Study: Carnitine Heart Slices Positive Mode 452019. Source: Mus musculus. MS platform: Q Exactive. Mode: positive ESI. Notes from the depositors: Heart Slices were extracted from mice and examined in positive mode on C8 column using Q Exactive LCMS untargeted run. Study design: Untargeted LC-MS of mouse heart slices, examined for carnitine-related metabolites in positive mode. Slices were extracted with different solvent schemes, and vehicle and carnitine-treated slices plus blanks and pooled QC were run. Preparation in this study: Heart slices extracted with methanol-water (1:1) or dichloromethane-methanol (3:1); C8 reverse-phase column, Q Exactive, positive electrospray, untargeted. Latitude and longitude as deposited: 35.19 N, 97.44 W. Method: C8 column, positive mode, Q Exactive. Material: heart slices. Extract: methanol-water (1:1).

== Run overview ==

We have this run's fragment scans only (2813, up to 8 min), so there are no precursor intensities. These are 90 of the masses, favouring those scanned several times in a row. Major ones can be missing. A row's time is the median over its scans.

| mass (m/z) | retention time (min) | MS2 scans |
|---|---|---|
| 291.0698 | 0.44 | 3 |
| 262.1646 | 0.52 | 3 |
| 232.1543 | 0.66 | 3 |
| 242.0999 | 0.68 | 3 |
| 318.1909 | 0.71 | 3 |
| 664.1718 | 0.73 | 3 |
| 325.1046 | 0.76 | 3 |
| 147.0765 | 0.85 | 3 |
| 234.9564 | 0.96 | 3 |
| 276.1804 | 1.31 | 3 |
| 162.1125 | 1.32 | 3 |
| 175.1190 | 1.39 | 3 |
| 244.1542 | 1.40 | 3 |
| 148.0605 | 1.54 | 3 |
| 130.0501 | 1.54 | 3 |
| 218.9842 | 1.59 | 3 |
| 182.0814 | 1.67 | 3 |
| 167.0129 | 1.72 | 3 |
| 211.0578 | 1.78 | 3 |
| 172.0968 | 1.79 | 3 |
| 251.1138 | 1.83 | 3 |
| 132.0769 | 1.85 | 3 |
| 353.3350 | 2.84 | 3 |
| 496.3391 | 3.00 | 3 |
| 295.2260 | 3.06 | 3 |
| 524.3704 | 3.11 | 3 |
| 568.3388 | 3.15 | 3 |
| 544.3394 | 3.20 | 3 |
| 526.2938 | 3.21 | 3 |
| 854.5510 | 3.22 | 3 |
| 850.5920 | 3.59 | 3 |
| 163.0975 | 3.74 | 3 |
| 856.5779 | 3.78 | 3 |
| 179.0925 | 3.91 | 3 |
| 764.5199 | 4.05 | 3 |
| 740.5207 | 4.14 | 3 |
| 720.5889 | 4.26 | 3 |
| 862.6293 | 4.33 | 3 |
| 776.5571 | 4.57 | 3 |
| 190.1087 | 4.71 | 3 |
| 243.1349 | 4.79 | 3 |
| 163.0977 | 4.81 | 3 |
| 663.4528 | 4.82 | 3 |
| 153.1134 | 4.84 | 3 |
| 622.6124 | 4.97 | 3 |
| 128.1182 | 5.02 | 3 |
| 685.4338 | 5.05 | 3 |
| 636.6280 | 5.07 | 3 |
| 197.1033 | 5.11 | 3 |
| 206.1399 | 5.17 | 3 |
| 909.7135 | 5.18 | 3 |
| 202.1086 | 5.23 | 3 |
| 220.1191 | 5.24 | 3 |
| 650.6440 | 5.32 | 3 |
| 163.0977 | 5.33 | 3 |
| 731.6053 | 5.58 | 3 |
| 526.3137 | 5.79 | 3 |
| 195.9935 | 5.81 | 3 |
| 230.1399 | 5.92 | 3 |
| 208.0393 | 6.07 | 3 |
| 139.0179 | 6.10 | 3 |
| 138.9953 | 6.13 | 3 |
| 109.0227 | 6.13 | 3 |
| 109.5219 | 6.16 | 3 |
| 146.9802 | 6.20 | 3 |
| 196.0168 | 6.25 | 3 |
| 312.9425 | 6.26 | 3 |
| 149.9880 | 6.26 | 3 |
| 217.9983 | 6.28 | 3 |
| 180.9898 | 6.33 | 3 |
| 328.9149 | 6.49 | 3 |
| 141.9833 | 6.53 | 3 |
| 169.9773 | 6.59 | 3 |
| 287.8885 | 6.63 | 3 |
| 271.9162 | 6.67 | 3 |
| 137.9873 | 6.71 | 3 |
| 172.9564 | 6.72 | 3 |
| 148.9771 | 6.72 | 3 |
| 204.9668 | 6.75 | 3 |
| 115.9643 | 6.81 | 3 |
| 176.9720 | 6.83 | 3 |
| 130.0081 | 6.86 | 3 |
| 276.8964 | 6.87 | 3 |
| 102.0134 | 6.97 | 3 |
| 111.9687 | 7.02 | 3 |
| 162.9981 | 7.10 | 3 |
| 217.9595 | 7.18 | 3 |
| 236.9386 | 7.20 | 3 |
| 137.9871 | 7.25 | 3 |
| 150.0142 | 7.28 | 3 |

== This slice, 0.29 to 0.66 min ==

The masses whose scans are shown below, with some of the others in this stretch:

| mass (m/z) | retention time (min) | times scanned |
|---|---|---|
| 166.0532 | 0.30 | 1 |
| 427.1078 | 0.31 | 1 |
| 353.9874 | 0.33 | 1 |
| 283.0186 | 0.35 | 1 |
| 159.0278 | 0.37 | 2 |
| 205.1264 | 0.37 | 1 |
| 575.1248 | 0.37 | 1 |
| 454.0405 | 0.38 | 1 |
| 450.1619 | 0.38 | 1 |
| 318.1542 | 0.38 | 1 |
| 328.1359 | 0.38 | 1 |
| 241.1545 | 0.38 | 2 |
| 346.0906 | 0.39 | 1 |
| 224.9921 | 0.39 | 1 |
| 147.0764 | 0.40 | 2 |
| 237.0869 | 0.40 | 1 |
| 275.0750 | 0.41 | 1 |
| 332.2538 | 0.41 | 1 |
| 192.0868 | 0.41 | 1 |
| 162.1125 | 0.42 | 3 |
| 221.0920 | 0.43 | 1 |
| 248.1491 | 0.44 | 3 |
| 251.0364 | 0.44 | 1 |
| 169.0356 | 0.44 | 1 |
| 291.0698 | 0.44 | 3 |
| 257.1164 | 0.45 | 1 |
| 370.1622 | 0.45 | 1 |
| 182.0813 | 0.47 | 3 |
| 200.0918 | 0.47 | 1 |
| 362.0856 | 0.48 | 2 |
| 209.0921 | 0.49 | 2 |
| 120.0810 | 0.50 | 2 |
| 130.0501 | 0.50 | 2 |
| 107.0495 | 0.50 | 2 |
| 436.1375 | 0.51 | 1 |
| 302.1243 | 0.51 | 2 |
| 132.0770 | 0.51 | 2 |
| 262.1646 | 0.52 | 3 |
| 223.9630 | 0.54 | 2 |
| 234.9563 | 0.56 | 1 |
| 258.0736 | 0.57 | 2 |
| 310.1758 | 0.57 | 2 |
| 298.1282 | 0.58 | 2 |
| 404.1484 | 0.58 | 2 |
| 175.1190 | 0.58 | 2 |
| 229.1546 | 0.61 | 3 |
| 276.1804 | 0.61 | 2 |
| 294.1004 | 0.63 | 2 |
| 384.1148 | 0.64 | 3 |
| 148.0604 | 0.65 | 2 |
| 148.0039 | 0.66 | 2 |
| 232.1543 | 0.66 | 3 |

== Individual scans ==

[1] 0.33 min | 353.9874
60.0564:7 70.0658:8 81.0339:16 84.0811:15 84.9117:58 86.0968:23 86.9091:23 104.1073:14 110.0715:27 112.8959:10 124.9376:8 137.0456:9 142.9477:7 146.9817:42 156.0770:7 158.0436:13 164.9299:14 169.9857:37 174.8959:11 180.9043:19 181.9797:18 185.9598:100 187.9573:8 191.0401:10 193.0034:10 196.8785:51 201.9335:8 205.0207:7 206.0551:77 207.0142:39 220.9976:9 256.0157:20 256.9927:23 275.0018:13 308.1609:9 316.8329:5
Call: Small ions: 110.0715 C5H8N3+, 104.1073 C5H14NO+, 86.0968 C5H12N+, 84.0811 C5H10N+, 81.0339 C5H5O+, 70.0658 C4H8N+.

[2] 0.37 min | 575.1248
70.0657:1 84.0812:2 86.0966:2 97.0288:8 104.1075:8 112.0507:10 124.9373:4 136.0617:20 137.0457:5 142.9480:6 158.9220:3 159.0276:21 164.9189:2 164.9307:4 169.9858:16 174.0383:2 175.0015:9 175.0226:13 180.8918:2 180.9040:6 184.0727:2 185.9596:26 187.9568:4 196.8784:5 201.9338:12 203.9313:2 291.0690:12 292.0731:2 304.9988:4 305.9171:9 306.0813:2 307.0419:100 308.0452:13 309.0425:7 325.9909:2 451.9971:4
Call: Ranked ion formulas (unconfirmed): C16H29N6O13P2+, score 0.39. Small ions: 112.0507 C4H6N3O+, 104.1075 C5H14NO+, 97.0288 C5H5O2+.

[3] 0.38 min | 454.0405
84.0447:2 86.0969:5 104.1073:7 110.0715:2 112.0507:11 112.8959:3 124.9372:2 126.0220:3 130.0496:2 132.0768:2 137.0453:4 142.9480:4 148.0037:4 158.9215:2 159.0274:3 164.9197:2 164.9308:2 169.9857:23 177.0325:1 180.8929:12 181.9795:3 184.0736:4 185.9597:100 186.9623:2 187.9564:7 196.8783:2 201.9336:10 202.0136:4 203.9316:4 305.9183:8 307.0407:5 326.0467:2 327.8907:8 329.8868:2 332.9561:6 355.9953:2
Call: Likely inorganic or metal-containing ion.

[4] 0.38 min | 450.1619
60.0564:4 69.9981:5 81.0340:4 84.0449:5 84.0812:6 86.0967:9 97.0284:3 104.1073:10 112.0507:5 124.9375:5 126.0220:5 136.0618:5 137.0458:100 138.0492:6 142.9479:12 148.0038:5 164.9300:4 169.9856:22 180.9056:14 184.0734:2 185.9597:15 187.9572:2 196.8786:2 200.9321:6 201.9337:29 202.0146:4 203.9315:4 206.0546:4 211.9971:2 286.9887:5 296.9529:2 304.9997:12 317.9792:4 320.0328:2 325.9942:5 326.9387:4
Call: Small ions: 112.0507 C4H6N3O+, 104.1073 C5H14NO+, 86.0967 C5H12N+, 84.0812 C5H10N+.

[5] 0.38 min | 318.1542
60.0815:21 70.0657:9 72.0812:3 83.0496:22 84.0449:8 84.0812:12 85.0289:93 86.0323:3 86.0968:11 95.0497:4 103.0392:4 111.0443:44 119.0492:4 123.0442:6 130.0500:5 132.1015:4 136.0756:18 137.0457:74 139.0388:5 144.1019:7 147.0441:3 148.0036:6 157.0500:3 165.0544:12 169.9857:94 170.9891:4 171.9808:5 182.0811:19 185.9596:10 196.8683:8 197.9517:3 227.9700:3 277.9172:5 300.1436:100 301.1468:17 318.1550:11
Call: A weak lead: CAR 7:2;O3, C14H23NO7, [M+H]+.
Peak formulas, by exact mass: 318.1550 C14H24NO7+ precursor; 300.1436 C14H22NO6+; 182.0811 C9H12NO3+; 165.0544 C9H9O3+; 144.1019 C7H14NO2+; 139.0388 C7H7O3+; 137.0457 C4H9O5+; 136.0756 C8H10NO+; 130.0500 C5H8NO3+; 123.0442 C7H7O2+; 119.0492 C8H7O+; 111.0443 C6H7O2+; 103.0392 C4H7O3+; 86.0968 C5H12N+; 85.0289 C4H5O2+; 84.0812 C5H10N+; 84.0449 C4H6NO+; 83.0496 C5H7O+; 70.0657 C4H8N+; 60.0815 C3H10N+

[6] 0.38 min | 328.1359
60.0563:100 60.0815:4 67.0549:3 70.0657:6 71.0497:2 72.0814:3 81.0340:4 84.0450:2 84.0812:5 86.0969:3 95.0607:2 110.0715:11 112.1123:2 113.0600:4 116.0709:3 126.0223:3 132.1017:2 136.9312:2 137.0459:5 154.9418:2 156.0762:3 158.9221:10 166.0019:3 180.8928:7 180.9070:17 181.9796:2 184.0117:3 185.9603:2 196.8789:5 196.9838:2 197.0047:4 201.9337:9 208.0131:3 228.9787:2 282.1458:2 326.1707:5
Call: Small ions: 110.0715 C5H8N3+, 70.0657 C4H8N+.

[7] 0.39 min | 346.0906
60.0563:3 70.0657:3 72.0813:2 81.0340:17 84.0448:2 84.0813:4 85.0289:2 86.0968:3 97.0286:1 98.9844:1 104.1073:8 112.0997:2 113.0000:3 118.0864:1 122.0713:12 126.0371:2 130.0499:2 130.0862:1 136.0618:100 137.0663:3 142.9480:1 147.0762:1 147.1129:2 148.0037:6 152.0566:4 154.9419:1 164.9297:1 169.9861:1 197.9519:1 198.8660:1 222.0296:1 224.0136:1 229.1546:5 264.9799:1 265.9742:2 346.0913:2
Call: Best ion formula, uncertain: C11H17N5O6P+.
Chance of each structure for C11H16N5O6P [M+H]+: COP(=O)(O)OCC1OC(n2cnc3c(N)ncnc32)CC1O: 0.15; none of these: 0.85
Peak formulas, by exact mass: 346.0913 C11H17N5O6P+ precursor; 122.0713 C6H8N3+; 104.1073 C5H14NO+; 84.0813 C5H10N+; 81.0340 C5H5O+

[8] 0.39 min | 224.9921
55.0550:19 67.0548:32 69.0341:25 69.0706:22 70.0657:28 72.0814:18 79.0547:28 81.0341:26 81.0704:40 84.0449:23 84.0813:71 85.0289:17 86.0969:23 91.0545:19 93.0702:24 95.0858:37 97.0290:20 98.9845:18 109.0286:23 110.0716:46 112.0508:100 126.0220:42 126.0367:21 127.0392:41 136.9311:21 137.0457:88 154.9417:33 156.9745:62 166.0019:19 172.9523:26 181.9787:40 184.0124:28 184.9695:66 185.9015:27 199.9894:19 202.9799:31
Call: Likely inorganic or metal-containing ion. This scan alone may not settle the call.

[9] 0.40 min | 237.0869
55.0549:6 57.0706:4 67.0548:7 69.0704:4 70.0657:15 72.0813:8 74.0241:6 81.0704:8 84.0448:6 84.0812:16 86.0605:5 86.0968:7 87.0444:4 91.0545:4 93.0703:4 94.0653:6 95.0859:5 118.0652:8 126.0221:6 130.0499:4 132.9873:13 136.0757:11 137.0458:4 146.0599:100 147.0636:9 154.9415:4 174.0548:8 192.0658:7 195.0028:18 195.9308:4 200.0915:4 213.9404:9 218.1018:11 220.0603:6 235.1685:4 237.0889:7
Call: [M+H]+ of C11H12N2O4, probably Formylkynurenine, NC(CC(=O)c1ccccc1NC=O)C(=O)O. Class: Organooxygen compounds.
Chance of each structure for C11H12N2O4 [M+H]+: Formylkynurenine, NC(CC(=O)c1ccccc1NC=O)C(=O)O: 0.78; 4-(2-aminophenyl)-2-formamido-4-oxobutanoic acid, Nc1ccccc1C(=O)CC(NC=O)C(=O)O: 0.08; none of these: 0.14
Peak formulas, by exact mass: 237.0889 C11H13N2O4+ precursor; 220.0603 C11H10NO4+; 192.0658 C10H10NO3+; 174.0548 C10H8NO2+; 146.0599 C9H8NO+; 136.0757 C8H10NO+; 118.0652 C8H8N+; 95.0859 C7H11+; 94.0653 C6H8N+; 93.0703 C7H9+; 91.0545 C7H7+; 86.0605 C4H8NO+; 84.0812 C5H10N+; 84.0448 C4H6NO+; 81.0704 C6H9+; 74.0241 C2H4NO2+; 70.0657 C4H8N+; 67.0548 C5H7+; 55.0549 C4H7+

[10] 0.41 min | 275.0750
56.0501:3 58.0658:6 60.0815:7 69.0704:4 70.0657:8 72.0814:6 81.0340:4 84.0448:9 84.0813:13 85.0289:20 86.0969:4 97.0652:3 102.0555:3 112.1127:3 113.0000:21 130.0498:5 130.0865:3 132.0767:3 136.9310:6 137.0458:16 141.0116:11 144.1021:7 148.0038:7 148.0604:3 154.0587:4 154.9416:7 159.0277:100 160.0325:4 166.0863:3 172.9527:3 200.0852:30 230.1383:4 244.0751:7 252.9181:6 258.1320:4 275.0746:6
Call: C10H12N4NaO4+; most likely C10H12N4O4 as [M+Na]+. No structure assigned.
Chance of each structure for C10H12N4O4 [M+Na]+: Deoxyinosine, O=c1[nH]cnc2c1ncn2C1CC(O)C(CO)O1: 0.13; none of these: 0.87
Peak formulas, by exact mass: 275.0746 C10H12N4NaO4+ precursor; 159.0277 C5H4N4NaO+; 137.0458 C5H5N4O+; 130.0498 C5H8NO3+; 85.0289 C4H5O2+; 84.0813 C5H10N+; 84.0448 C4H6NO+; 72.0814 C4H10N+; 70.0657 C4H8N+; 58.0658 C3H8N+

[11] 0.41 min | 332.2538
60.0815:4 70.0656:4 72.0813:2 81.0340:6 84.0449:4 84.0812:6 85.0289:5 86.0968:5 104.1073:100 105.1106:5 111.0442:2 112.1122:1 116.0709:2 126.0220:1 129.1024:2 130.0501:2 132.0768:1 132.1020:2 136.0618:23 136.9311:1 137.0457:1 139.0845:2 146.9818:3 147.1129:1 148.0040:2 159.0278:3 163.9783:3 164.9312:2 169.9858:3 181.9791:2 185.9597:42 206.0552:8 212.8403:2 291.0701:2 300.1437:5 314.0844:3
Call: Small ions: 104.1073 C5H14NO+, 86.0968 C5H12N+, 84.0812 C5H10N+, 81.0340 C5H5O+.

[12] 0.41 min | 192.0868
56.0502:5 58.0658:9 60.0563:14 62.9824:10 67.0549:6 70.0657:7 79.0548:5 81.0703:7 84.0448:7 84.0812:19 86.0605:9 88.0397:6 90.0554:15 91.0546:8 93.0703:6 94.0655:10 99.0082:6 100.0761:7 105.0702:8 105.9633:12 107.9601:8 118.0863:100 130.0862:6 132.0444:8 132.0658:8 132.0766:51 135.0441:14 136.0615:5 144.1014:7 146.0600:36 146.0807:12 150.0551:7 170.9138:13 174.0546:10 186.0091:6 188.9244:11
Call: Composition C7H14NO5+; not identified further. This scan alone may not settle the call.
Peak formulas, by exact mass: 146.0807 C6H12NO3+; 136.0615 C4H10NO4+; 132.0658 C5H10NO3+; 130.0862 C6H12NO2+; 118.0863 C5H12NO2+; 100.0761 C5H10NO+; 99.0082 C4H3O3+; 94.0655 C6H8N+; 90.0554 C3H8NO2+; 88.0397 C3H6NO2+; 86.0605 C4H8NO+; 84.0812 C5H10N+; 84.0448 C4H6NO+; 81.0703 C6H9+; 79.0548 C6H7+; 70.0657 C4H8N+; 67.0549 C5H7+; 58.0658 C3H8N+; 56.0502 C3H6N+

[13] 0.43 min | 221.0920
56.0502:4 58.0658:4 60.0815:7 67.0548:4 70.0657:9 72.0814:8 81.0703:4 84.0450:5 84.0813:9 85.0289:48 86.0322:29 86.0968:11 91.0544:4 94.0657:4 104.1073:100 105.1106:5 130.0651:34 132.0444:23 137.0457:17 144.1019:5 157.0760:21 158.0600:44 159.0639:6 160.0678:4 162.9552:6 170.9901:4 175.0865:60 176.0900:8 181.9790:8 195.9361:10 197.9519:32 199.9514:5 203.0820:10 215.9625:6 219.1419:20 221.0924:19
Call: Composition C11H13N2O3+; not identified further. This scan alone may not settle the call.
Peak formulas, by exact mass: 221.0924 C11H13N2O3+ precursor; 203.0820 C11H11N2O2+; 175.0865 C10H11N2O+; 158.0600 C10H8NO+; 157.0760 C10H9N2+; 132.0444 C8H6NO+; 130.0651 C9H8N+; 94.0657 C6H8N+; 91.0544 C7H7+; 85.0289 C4H5O2+; 84.0813 C5H10N+; 84.0450 C4H6NO+; 70.0657 C4H8N+; 67.0548 C5H7+

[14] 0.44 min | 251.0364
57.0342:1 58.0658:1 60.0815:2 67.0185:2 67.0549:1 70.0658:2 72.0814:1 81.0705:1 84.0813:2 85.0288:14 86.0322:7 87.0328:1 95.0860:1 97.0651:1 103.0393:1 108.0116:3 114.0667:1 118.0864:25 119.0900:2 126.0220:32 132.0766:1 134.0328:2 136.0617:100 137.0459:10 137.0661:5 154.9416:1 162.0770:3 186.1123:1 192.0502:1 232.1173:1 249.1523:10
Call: Tentatively Taurine, NCCS(=O)(=O)O (C2H7NO3S, [2M+H]+). This ion alone may not settle the call.
Peak formulas, by exact mass: 136.0617 C4H10NO4+; 126.0220 C2H8NO3S+; 85.0288 C4H5O2+

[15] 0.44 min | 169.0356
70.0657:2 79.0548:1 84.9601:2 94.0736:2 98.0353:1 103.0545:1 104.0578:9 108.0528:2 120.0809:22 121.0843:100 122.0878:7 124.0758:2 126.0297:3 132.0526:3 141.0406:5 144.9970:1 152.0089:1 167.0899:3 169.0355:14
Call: Best ion formula, uncertain: C5H5N4O3+. Much of the strong signal is not assigned to this ion.

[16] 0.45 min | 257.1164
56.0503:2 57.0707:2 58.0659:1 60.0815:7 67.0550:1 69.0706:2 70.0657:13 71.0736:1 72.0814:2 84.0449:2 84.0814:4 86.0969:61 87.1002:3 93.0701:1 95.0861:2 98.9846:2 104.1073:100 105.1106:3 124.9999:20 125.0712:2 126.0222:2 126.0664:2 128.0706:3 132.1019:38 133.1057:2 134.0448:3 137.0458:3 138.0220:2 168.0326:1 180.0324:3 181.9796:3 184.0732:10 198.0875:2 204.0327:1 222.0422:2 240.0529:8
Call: Ranked ion formulas (unconfirmed): C8H21N2O5S+, score 0.37. Small ions: 104.1073 C5H14NO+, 86.0969 C5H12N+, 70.0657 C4H8N+, 60.0815 C3H10N+.

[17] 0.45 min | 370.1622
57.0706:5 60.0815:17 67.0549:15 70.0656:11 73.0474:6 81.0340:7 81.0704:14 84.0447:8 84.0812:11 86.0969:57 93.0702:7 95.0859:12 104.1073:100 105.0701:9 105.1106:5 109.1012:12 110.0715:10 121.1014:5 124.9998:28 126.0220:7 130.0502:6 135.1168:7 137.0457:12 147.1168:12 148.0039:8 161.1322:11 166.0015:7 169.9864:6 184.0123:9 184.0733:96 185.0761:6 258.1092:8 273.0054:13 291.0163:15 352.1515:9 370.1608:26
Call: A weak lead: LPC 6:1;O, C14H28NO8P, [M+H]+.
Peak formulas, by exact mass: 370.1608 C14H29NO8P+ precursor; 352.1515 C14H27NO7P+; 169.9864 C2H5NO6P+; 161.1322 C12H17+; 147.1168 C11H15+; 137.0457 C4H9O5+; 135.1168 C10H15+; 130.0502 C5H8NO3+; 124.9998 C2H6O4P+; 121.1014 C9H13+; 109.1012 C8H13+; 105.0701 C8H9+; 104.1073 C5H14NO+; 95.0859 C7H11+; 93.0702 C7H9+; 86.0969 C5H12N+; 84.0812 C5H10N+; 84.0447 C4H6NO+; 81.0704 C6H9+; 81.0340 C5H5O+; 70.0656 C4H8N+; 67.0549 C5H7+; 60.0815 C3H10N+; 57.0706 C4H9+

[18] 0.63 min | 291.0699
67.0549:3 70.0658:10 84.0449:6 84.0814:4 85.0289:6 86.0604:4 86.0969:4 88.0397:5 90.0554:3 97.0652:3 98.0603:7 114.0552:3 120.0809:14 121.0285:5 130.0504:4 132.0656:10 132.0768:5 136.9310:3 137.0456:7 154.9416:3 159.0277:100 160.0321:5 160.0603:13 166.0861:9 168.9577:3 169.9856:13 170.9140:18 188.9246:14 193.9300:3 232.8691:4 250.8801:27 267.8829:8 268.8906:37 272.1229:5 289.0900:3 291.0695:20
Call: [M+Na]+ of C10H12N4O5, probably Inosine, O=c1nc[nH]c2c1ncn2C1OC(CO)C(O)C1O. Class: Purine nucleosides.
Chance of each structure for C10H12N4O5 [M+Na]+: Inosine, O=c1nc[nH]c2c1ncn2C1OC(CO)C(O)C1O: 0.79; none of these: 0.21
Peak formulas, by exact mass: 291.0695 C10H12N4NaO5+ precursor; 166.0861 C9H12NO2+; 160.0603 C6H10NO4+; 159.0277 C5H4N4NaO+; 132.0768 C4H10N3O2+; 132.0656 C5H10NO3+; 130.0504 C5H8NO3+; 121.0285 C7H5O2+; 120.0809 C8H10N+; 98.0603 C5H8NO+; 88.0397 C3H6NO2+; 85.0289 C4H5O2+; 84.0449 C4H6NO+; 70.0658 C4H8N+

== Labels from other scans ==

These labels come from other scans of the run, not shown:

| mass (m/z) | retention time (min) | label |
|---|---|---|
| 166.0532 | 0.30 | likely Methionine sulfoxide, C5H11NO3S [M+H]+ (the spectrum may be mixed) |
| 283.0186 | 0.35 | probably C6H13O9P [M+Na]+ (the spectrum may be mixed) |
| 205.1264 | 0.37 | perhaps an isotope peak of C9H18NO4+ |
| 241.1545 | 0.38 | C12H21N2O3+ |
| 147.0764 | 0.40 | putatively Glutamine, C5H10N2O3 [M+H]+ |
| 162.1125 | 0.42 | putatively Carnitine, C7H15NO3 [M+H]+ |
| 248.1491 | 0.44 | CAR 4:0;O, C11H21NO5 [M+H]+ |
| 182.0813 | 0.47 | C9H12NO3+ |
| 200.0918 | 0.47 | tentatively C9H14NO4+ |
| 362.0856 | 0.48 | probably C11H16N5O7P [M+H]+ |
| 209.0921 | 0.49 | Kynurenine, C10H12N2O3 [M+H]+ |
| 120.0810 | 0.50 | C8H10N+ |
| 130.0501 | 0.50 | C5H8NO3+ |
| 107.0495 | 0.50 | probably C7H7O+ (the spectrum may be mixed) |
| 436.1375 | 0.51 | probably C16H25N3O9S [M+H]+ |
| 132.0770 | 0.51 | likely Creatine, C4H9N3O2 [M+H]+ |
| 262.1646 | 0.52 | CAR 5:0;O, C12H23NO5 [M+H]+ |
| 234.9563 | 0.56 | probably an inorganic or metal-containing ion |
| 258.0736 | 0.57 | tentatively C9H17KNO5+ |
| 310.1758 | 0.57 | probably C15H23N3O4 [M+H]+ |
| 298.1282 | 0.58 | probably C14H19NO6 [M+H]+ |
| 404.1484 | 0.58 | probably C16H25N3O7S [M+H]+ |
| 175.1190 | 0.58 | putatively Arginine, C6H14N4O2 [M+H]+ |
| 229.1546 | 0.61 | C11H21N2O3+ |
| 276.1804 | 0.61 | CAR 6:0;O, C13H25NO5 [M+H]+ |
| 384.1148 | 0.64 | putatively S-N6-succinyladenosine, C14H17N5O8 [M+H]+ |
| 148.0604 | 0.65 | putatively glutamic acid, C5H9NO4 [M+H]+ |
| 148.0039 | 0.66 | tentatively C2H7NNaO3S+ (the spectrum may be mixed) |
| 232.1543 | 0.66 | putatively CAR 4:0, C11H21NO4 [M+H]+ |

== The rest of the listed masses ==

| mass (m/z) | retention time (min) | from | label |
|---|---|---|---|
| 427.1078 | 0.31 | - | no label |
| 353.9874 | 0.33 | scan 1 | no label |
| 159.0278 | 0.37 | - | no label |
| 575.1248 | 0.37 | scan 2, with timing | probably [2M+K]+ of the molecule that gives 291.0698 (likely Inosine) |
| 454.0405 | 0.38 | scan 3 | probably an inorganic or metal-containing ion |
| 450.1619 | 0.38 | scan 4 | no label |
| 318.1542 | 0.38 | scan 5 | tentatively CAR 7:2;O3, C14H23NO7 [M+H]+ |
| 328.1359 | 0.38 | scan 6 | no label |
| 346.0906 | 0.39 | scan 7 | tentatively C11H17N5O6P+ |
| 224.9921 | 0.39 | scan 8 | probably an inorganic or metal-containing ion |
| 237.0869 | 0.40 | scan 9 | likely Formylkynurenine, C11H12N2O4 [M+H]+ |
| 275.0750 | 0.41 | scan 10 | probably C10H12N4O4 [M+Na]+ |
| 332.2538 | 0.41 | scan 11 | no label |
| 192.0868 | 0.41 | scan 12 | probably C7H14NO5+ |
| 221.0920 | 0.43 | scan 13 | probably C11H13N2O3+ |
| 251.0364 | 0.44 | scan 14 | tentatively Taurine, C2H7NO3S [2M+H]+ |
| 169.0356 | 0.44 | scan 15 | tentatively C5H5N4O3+ (the spectrum may be mixed) |
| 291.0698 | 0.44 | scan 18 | likely Inosine, C10H12N4O5 [M+Na]+ |
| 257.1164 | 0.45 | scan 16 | no label |
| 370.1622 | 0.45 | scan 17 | tentatively LPC 6:1;O, C14H28NO8P [M+H]+ |
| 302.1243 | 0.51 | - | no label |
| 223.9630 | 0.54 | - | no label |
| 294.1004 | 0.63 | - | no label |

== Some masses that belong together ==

- At 0.44 min, 2 masses probably come from one molecule, likely Inosine (C10H12N4O5): 291.0698 [M+Na]+ and 575.1248 [2M+K]+.